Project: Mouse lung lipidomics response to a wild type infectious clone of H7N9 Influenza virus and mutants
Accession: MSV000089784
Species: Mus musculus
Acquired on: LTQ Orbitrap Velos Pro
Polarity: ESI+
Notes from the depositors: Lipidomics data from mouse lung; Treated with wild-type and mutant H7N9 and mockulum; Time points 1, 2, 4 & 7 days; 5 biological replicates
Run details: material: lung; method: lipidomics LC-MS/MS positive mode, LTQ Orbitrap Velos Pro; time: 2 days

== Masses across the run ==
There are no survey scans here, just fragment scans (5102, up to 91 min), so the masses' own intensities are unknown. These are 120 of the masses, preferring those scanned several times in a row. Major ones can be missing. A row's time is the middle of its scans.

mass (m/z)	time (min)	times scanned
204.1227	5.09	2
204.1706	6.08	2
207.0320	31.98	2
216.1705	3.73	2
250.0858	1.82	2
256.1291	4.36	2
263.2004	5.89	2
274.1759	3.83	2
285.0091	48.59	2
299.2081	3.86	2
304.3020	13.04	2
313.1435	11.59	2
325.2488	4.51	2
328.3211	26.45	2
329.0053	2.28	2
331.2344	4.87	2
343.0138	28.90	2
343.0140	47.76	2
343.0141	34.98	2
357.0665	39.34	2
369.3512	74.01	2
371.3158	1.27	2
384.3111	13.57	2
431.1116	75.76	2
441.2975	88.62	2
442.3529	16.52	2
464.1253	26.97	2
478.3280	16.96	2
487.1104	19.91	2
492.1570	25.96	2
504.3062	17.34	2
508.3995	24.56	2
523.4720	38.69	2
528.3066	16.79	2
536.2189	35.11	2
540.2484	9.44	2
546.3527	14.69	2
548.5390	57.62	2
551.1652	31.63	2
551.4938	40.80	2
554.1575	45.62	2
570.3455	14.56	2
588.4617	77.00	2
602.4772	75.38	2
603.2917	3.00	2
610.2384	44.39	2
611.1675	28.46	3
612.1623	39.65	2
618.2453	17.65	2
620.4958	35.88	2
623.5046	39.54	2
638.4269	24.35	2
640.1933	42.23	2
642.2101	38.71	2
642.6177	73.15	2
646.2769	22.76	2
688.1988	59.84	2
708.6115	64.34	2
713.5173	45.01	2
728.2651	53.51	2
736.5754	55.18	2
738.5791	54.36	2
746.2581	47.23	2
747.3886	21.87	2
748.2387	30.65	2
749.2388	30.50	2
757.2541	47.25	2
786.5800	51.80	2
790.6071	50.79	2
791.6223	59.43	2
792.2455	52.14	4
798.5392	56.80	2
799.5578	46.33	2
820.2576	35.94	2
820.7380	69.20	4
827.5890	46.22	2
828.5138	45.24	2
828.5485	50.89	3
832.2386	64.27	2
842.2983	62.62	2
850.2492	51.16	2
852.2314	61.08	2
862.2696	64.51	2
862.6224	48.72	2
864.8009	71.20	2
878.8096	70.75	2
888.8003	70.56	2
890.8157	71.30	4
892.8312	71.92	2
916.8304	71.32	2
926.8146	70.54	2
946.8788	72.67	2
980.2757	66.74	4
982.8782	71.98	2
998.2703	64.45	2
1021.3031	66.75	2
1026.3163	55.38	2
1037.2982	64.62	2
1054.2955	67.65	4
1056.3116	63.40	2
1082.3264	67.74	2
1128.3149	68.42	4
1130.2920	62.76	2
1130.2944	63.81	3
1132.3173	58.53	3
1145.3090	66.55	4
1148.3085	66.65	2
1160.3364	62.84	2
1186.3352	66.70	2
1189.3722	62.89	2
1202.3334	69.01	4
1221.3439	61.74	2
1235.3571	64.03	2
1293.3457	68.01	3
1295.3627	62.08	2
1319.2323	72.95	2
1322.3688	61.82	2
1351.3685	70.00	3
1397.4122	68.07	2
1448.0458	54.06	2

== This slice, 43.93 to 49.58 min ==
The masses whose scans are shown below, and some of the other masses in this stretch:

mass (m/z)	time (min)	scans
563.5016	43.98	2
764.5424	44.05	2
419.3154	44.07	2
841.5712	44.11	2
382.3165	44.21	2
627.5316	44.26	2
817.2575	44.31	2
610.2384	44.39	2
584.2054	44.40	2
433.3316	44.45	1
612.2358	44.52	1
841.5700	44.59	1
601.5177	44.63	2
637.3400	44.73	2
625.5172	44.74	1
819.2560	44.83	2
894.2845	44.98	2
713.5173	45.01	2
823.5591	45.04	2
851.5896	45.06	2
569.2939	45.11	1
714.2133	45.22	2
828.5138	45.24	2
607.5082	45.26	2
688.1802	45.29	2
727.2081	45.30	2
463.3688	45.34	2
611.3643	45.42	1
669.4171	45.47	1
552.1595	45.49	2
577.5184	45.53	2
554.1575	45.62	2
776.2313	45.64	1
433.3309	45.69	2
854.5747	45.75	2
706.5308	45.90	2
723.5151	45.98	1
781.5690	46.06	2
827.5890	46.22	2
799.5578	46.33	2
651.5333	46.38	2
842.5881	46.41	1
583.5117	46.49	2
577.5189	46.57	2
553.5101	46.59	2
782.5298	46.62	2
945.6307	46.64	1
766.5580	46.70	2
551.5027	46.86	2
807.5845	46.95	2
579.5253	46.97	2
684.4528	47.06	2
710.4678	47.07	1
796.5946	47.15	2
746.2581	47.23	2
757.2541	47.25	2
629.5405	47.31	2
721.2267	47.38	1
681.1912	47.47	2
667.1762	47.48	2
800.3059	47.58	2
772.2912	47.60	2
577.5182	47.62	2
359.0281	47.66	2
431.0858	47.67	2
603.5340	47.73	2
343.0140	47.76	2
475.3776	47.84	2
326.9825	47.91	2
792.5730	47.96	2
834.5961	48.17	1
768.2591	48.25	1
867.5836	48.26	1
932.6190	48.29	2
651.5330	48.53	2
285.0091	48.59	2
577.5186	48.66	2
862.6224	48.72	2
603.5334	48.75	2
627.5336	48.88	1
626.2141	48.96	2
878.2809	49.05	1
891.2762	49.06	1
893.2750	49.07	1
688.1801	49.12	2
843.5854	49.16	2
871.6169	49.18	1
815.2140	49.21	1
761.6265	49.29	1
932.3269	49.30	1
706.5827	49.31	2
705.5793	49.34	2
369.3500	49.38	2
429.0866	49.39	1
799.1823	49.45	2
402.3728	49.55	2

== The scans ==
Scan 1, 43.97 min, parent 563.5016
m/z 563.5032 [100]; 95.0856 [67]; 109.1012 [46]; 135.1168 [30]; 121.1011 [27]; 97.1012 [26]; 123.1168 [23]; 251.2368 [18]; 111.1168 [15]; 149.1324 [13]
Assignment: Ion formula probably C36H67O4+.
Peak assignments:
- 95.0856 C7H11+
- 97.1012 C7H13+
- 109.1012 C8H13+
- 111.1168 C8H15+
- 121.1011 C9H13+
- 123.1168 C9H15+
- 135.1168 C10H15+
- 149.1324 C11H17+
- 251.2368 C17H31O+
- 563.5032 C36H67O4+ precursor

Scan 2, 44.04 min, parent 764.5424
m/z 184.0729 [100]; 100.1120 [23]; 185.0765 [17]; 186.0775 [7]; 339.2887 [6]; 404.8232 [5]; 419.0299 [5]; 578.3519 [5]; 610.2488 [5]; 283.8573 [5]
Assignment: Ion formula probably C40H79NO10P+. A better scan would help confirm this.
Peak assignments:
- 184.0729 C5H15NO4P+
- 339.2887 C21H39O3+

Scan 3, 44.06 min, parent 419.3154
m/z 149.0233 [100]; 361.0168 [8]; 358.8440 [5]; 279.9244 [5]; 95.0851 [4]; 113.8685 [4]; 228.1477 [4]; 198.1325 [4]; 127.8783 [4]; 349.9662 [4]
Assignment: Ion C26H43O4+, likely [M+H]+ of C26H42O4; structure open. Likely class: Benzene and substituted derivatives.
Peak assignments:
- 95.0851 C7H11+
- 149.0233 C8H5O3+
Possible structures for C26H42O4 [M+H]+ (probability):
- 0.27 Diisononyl phthalate, CC(C)CCCCCCOC(=O)c1ccccc1C(=O)OCCCCCCC(C)C
- 0.06 Octyl decyl phthalate, CCCCCCCCCCOC(=O)c1ccccc1C(=O)OCCCCCCCC
- 0.04 1-O-dodecyl 2-O-(4-methylpentyl) benzene-1,2-dicarboxylate, CCCCCCCCCCCCOC(=O)c1ccccc1C(=O)OCCCC(C)C
- 0.04 Dinonyl phthalate, CCCCCCCCCOC(=O)c1ccccc1C(=O)OCCCCCCCCC
- 0.59 not listed

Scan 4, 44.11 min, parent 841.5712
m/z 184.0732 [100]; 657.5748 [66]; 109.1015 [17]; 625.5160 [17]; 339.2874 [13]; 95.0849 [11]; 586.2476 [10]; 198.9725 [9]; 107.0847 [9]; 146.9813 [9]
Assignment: Fragments with one fitting formula: 109.1015 C8H13+, 95.0849 C7H11+.

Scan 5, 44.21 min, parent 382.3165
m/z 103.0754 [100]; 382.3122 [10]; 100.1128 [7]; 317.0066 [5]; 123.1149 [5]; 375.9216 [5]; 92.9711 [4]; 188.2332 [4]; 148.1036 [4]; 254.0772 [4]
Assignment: Fragments with one fitting formula: 103.0754 C5H11O2+, 100.1128 C6H14N+.

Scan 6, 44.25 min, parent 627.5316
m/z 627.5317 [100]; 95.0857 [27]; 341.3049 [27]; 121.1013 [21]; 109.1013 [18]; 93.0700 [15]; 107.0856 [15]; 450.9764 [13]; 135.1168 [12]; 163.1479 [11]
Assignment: Ion C41H71O4+, likely [M+H-H2O]+ of C41H72O5; structure open. Likely class: Glycerolipids.
Peak assignments:
- 93.0700 C7H9+
- 95.0857 C7H11+
- 107.0856 C8H11+
- 109.1013 C8H13+
- 121.1013 C9H13+
- 135.1168 C10H15+
- 163.1479 C12H19+
- 341.3049 C21H41O3+
- 627.5317 C41H71O4+ precursor

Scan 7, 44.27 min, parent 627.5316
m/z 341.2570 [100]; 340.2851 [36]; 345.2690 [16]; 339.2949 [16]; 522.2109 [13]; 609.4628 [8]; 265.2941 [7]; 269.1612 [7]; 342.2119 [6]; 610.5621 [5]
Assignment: The ion is C41H71O4+. A better scan would help confirm this. Much of the strong signal is not assigned to this ion.

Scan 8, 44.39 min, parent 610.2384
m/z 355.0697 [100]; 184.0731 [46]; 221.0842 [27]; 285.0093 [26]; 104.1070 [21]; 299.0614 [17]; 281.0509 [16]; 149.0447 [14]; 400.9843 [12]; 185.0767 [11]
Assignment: Fragments with one fitting formula: 149.0447 C5H9O5+, 104.1070 C5H14NO+. Often a marker: 104.1070 (choline); isomers are possible.

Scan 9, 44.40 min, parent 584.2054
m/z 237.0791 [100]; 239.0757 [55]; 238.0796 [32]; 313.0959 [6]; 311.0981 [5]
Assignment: Candidate ion formulas, none certain: C29H34N3O8S+ 0.16.

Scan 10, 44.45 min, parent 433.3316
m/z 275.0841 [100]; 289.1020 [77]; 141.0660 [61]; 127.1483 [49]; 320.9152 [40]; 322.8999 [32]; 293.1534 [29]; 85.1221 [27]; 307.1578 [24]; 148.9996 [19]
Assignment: Fragments with one fitting formula: 141.0660 C6H9N2O2+, 127.1483 C9H19+.

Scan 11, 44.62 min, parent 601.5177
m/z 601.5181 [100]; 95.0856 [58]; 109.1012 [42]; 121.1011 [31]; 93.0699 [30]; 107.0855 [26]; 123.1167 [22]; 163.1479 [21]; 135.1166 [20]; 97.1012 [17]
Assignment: Ion C39H69O4+, likely [M+H-H2O]+ of C39H70O5; structure open. Likely class: Glycerolipids.
Peak assignments:
- 93.0699 C7H9+
- 95.0856 C7H11+
- 97.1012 C7H13+
- 107.0855 C8H11+
- 109.1012 C8H13+
- 121.1011 C9H13+
- 123.1167 C9H15+
- 135.1166 C10H15+
- 163.1479 C12H19+
- 601.5181 C39H69O4+ precursor

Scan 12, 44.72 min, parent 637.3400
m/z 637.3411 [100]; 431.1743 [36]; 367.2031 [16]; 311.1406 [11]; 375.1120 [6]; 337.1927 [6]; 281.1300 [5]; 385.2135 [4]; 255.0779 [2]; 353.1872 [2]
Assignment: Candidate ion formulas, none certain: C34H55O7P2+ 0.29.

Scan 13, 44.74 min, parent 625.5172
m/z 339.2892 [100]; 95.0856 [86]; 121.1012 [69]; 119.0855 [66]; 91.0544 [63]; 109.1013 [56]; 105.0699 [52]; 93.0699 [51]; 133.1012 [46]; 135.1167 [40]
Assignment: Ion C41H69O4+, likely [M+H-H2O]+ of C41H70O5; structure open. Likely class: Glycerolipids.
Peak assignments:
- 91.0544 C7H7+
- 93.0699 C7H9+
- 95.0856 C7H11+
- 105.0699 C8H9+
- 109.1013 C8H13+
- 119.0855 C9H11+
- 121.1012 C9H13+
- 133.1012 C10H13+
- 135.1167 C10H15+
- 339.2892 C21H39O3+

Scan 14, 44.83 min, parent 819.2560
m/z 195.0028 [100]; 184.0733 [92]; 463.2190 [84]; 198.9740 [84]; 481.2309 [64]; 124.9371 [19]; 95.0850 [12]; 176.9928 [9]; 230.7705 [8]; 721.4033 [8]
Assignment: Fragments with one fitting formula: 95.0850 C7H11+.

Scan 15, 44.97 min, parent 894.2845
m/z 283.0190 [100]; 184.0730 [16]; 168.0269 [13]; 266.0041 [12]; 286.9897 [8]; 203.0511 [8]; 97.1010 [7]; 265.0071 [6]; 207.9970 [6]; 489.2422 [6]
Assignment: Fragments with one fitting formula: 97.1010 C7H13+.

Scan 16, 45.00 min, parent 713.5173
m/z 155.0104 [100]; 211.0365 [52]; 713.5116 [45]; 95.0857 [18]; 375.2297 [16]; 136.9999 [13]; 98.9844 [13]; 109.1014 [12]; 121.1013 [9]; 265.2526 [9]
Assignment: Fragments with one fitting formula: 121.1013 C9H13+, 109.1014 C8H13+, 95.0857 C7H11+. Candidate ion formulas, none certain: C38H74NaO10+ 0.10.

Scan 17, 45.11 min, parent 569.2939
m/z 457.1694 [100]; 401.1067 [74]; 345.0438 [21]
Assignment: Candidate ion formulas, none certain: C29H45O11+ 0.51; C42H37N2+ 0.08. If right, neutral C29H44O11, [M+H]+. Under C29H45O11+: assigned product ions: 457.1694 C21H29O11+, 401.1067 C17H21O11+, 345.0438 C13H13O11+.

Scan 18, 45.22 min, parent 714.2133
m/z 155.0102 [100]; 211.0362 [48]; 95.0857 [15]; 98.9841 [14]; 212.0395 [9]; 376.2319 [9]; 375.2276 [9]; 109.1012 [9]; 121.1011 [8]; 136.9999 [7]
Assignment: Fragments with one fitting formula: 121.1011 C9H13+, 109.1012 C8H13+, 95.0857 C7H11+.

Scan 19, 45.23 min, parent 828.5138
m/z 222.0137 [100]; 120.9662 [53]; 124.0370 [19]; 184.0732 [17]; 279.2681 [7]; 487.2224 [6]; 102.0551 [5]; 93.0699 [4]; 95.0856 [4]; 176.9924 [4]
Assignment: Ion formula probably C45H76NNaO9P+.
Peak assignments:
- 102.0551 C4H8NO2+
- 124.0370 C4H7NNaO2+
- 222.0137 C4H10NNaO6P+
- 279.2681 C19H35O+

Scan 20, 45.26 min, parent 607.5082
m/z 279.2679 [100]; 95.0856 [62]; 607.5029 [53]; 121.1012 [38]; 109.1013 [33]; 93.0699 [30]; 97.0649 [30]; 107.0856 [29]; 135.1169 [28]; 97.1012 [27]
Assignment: Candidate ion formulas, none certain: C41H67O3+ 0.85. If right, neutral C41H66O3, [M+H]+. Under C41H67O3+: fragment formulas: 279.2679 C19H35O+, 135.1169 C10H15+, 121.1012 C9H13+, 109.1013 C8H13+, 107.0856 C8H11+, 97.1012 C7H13+, 97.0649 C6H9O+, 95.0856 C7H11+, 93.0699 C7H9+.

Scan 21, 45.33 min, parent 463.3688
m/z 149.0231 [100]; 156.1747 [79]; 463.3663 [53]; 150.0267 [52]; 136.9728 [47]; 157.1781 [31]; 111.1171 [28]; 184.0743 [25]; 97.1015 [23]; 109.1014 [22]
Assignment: Fragments with one fitting formula: 156.1747 C10H22N+, 111.1171 C8H15+, 109.1014 C8H13+, 97.1015 C7H13+.

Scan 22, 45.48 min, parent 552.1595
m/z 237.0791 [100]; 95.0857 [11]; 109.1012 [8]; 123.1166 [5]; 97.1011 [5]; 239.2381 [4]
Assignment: Fragments with one fitting formula: 123.1166 C9H15+, 109.1012 C8H13+, 95.0857 C7H11+. Candidate ion formulas, none certain: C20H31N3O13P+ 0.13.

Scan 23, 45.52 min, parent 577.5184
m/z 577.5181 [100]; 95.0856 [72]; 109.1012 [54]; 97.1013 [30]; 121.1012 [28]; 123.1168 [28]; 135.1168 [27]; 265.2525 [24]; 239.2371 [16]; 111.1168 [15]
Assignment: The ion is C37H69O4+. Likely class: Glycerolipids.
Peak assignments:
- 95.0856 C7H11+
- 97.1013 C7H13+
- 109.1012 C8H13+
- 111.1168 C8H15+
- 121.1012 C9H13+
- 123.1168 C9H15+
- 135.1168 C10H15+
- 239.2371 C16H31O+
- 265.2525 C18H33O+
- 577.5181 C37H69O4+ precursor

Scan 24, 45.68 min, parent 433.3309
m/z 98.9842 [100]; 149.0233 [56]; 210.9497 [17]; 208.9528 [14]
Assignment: Ion formula probably C27H45O4+. Much of the strong signal is not assigned to this ion.

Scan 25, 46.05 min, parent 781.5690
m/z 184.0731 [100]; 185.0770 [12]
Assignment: Probably PS 34:0, C40H78NO10P, as [M+NH4]+. A better scan would help confirm this.
Peak assignments:
- 184.0731 C5H15NO4P+

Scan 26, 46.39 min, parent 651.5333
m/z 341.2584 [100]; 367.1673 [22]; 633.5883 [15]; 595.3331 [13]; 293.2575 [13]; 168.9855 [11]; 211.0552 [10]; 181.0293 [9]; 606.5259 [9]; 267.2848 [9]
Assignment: The ion is C43H71O4+. A better scan would help confirm this. Much of the strong signal is not assigned to this ion.

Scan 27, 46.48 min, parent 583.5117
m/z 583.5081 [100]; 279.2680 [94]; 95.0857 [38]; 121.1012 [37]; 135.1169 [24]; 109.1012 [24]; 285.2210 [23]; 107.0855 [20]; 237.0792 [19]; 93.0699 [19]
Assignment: Fragments with one fitting formula: 135.1169 C10H15+, 121.1012 C9H13+, 109.1012 C8H13+, 107.0855 C8H11+, 95.0857 C7H11+, 93.0699 C7H9+. Candidate ion formulas, none certain: C36H71O3S+ 0.11.

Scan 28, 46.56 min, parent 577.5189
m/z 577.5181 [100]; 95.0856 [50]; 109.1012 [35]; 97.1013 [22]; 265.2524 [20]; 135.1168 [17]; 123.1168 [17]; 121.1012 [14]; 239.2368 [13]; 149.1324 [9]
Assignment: The ion is C37H69O4+. Likely class: Glycerolipids.
Peak assignments:
- 95.0856 C7H11+
- 97.1013 C7H13+
- 109.1012 C8H13+
- 121.1012 C9H13+
- 123.1168 C9H15+
- 135.1168 C10H15+
- 149.1324 C11H17+
- 239.2368 C16H31O+
- 265.2524 C18H33O+
- 577.5181 C37H69O4+ precursor

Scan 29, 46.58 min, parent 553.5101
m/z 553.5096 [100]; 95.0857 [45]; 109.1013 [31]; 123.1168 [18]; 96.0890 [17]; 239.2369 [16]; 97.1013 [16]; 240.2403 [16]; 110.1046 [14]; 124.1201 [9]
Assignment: Fragments with one fitting formula: 123.1168 C9H15+, 109.1013 C8H13+, 97.1013 C7H13+, 95.0857 C7H11+.

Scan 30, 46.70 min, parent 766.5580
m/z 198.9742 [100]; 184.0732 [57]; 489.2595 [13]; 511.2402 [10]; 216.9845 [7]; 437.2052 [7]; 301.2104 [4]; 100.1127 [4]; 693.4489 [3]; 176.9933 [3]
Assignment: Ion formula probably C40H81NO10P+. A better scan would help confirm this.

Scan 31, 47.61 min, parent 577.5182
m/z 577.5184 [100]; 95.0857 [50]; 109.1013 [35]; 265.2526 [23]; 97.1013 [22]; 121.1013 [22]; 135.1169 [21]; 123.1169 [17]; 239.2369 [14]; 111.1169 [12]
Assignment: The ion is C37H69O4+. Likely class: Glycerolipids.
Peak assignments:
- 95.0857 C7H11+
- 97.1013 C7H13+
- 109.1013 C8H13+
- 111.1169 C8H15+
- 121.1013 C9H13+
- 123.1169 C9H15+
- 135.1169 C10H15+
- 239.2369 C16H31O+
- 265.2526 C18H33O+
- 577.5184 C37H69O4+ precursor

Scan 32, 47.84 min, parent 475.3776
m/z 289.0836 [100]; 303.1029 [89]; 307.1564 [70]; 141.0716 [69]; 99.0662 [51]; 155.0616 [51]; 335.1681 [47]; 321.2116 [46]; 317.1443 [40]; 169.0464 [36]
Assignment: Fragments with one fitting formula: 99.0662 C3H7N4+.

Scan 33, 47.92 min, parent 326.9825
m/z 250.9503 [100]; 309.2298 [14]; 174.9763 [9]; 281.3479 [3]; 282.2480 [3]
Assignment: Reads as inorganic or metal-containing ion.

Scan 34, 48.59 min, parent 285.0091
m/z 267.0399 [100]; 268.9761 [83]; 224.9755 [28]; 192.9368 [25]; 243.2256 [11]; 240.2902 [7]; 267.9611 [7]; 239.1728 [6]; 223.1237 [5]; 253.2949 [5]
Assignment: Reads as inorganic or metal-containing ion. A better scan would help confirm this.

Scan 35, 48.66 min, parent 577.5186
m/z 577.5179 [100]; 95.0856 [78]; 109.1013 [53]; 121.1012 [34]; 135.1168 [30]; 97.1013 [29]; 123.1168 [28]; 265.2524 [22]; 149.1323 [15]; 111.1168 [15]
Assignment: The ion is C37H69O4+. Likely class: Glycerolipids.
Peak assignments:
- 95.0856 C7H11+
- 97.1013 C7H13+
- 109.1013 C8H13+
- 111.1168 C8H15+
- 121.1012 C9H13+
- 123.1168 C9H15+
- 135.1168 C10H15+
- 149.1323 C11H17+
- 265.2524 C18H33O+
- 577.5179 C37H69O4+ precursor

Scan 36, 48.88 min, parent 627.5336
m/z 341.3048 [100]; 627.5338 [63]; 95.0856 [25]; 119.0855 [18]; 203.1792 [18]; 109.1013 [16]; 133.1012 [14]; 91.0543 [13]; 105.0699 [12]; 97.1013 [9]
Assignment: Ion C41H71O4+, likely [M+H-H2O]+ of C41H72O5; structure open. Likely class: Glycerolipids.
Peak assignments:
- 91.0543 C7H7+
- 95.0856 C7H11+
- 97.1013 C7H13+
- 105.0699 C8H9+
- 109.1013 C8H13+
- 119.0855 C9H11+
- 133.1012 C10H13+
- 203.1792 C15H23+
- 341.3048 C21H41O3+
- 627.5338 C41H71O4+ precursor

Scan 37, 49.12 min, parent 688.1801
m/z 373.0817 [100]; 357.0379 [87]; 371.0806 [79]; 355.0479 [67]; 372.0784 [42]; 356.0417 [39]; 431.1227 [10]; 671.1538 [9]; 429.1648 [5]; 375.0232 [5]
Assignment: Reads as siloxane background ion. A better scan would help confirm this.

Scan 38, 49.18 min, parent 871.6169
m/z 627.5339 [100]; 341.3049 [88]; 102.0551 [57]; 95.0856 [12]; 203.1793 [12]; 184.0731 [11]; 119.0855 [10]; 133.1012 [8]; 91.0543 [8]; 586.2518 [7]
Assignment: Fragments with one fitting formula: 133.1012 C10H13+, 119.0855 C9H11+, 102.0551 C4H8NO2+, 95.0856 C7H11+, 91.0543 C7H7+.

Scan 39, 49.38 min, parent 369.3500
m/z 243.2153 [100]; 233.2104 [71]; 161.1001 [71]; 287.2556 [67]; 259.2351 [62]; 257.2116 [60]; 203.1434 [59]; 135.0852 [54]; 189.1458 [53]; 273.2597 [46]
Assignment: The ion is C27H45+. A better scan would help confirm this. Much of the strong signal is not assigned to this ion.

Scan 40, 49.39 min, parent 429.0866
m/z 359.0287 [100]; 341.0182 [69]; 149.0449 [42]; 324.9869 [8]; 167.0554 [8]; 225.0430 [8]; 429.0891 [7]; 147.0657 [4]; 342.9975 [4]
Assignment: Reads as siloxane background ion.

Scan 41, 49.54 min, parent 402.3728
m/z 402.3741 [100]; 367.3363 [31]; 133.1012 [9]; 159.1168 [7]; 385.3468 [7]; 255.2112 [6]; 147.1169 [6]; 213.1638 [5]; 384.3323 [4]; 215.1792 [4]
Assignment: The ion is C27H48NO+. Likely class: Steroids and steroid derivatives.
Peak assignments:
- 133.1012 C10H13+
- 147.1169 C11H15+
- 159.1168 C12H15+
- 213.1638 C16H21+
- 215.1792 C16H23+
- 367.3363 C27H43+ (loss of H2O + NH3)
- 385.3468 C27H45O+ (loss of NH3)
- 402.3741 C27H48NO+ precursor

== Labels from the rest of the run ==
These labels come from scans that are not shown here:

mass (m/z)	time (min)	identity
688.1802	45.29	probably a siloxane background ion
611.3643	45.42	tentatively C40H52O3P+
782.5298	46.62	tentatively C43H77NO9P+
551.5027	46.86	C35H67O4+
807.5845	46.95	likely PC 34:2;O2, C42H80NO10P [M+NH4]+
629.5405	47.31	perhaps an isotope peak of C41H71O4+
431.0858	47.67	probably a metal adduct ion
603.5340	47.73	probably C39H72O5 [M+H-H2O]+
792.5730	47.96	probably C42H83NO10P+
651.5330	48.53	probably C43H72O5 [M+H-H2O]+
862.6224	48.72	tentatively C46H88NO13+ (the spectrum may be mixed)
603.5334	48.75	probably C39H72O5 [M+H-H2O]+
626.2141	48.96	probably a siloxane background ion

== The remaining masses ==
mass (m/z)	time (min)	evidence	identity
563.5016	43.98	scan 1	tentatively C36H67O4+
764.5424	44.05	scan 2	tentatively C40H79NO10P+
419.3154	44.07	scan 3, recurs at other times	probably C26H42O4 [M+H]+ (perhaps background, or a peak's tail)
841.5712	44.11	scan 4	not assigned
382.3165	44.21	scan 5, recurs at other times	not assigned (perhaps background, or a peak's tail)
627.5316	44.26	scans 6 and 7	probably C41H72O5 [M+H-H2O]+
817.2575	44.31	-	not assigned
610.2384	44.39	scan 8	not assigned
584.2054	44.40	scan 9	not assigned
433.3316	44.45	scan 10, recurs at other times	not assigned (perhaps background, or a peak's tail)
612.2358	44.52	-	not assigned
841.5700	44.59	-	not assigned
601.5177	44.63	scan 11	probably C39H70O5 [M+H-H2O]+
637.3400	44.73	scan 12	not assigned
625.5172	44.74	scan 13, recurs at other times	probably C41H70O5 [M+H-H2O]+ (perhaps background, or a peak's tail)
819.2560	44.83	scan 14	not assigned
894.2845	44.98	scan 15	not assigned
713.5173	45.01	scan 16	not assigned
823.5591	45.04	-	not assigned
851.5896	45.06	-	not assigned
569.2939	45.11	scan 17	not assigned
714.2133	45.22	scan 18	not assigned
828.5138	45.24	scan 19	tentatively C45H76NNaO9P+
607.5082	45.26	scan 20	not assigned
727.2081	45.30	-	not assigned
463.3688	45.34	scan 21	not assigned
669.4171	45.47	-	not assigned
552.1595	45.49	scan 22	not assigned
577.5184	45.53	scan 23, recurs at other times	C37H69O4+ (perhaps background, or a peak's tail)
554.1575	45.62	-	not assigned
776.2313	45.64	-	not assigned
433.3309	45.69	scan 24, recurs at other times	tentatively C27H45O4+ (the spectrum may be mixed) (perhaps background, or a peak's tail)
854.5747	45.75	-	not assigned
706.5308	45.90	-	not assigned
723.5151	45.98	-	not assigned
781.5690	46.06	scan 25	likely PS 34:0, C40H78NO10P [M+NH4]+
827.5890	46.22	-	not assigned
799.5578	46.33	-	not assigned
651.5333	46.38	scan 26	probably C43H71O4+ (the spectrum may be mixed)
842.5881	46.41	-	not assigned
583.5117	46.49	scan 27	not assigned
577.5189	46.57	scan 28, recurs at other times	C37H69O4+ (perhaps background, or a peak's tail)
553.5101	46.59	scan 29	not assigned
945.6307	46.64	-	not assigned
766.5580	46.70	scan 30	tentatively C40H81NO10P+
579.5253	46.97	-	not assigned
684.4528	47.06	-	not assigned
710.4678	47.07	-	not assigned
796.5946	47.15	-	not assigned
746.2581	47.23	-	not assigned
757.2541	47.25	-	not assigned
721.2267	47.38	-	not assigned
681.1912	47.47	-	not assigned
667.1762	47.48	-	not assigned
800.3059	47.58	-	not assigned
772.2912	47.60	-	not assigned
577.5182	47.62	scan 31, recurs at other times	C37H69O4+ (perhaps background, or a peak's tail)
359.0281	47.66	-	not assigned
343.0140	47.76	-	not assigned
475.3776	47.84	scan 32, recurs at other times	not assigned (perhaps background, or a peak's tail)
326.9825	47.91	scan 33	probably an inorganic or metal-containing ion
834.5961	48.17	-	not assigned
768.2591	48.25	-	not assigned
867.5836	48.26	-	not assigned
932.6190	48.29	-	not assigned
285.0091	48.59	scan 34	probably an inorganic or metal-containing ion
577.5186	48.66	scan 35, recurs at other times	C37H69O4+ (perhaps background, or a peak's tail)
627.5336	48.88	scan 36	probably C41H72O5 [M+H-H2O]+
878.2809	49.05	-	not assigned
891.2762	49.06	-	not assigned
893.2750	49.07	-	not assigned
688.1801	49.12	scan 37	probably a siloxane background ion
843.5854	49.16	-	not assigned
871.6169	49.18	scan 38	not assigned
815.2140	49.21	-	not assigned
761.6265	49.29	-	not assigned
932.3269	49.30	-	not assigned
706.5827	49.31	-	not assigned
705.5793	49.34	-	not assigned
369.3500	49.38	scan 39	probably C27H45+ (the spectrum may be mixed)
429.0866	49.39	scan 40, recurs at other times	probably a siloxane background ion (perhaps background, or a peak's tail)
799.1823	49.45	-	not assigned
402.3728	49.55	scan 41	C27H48NO+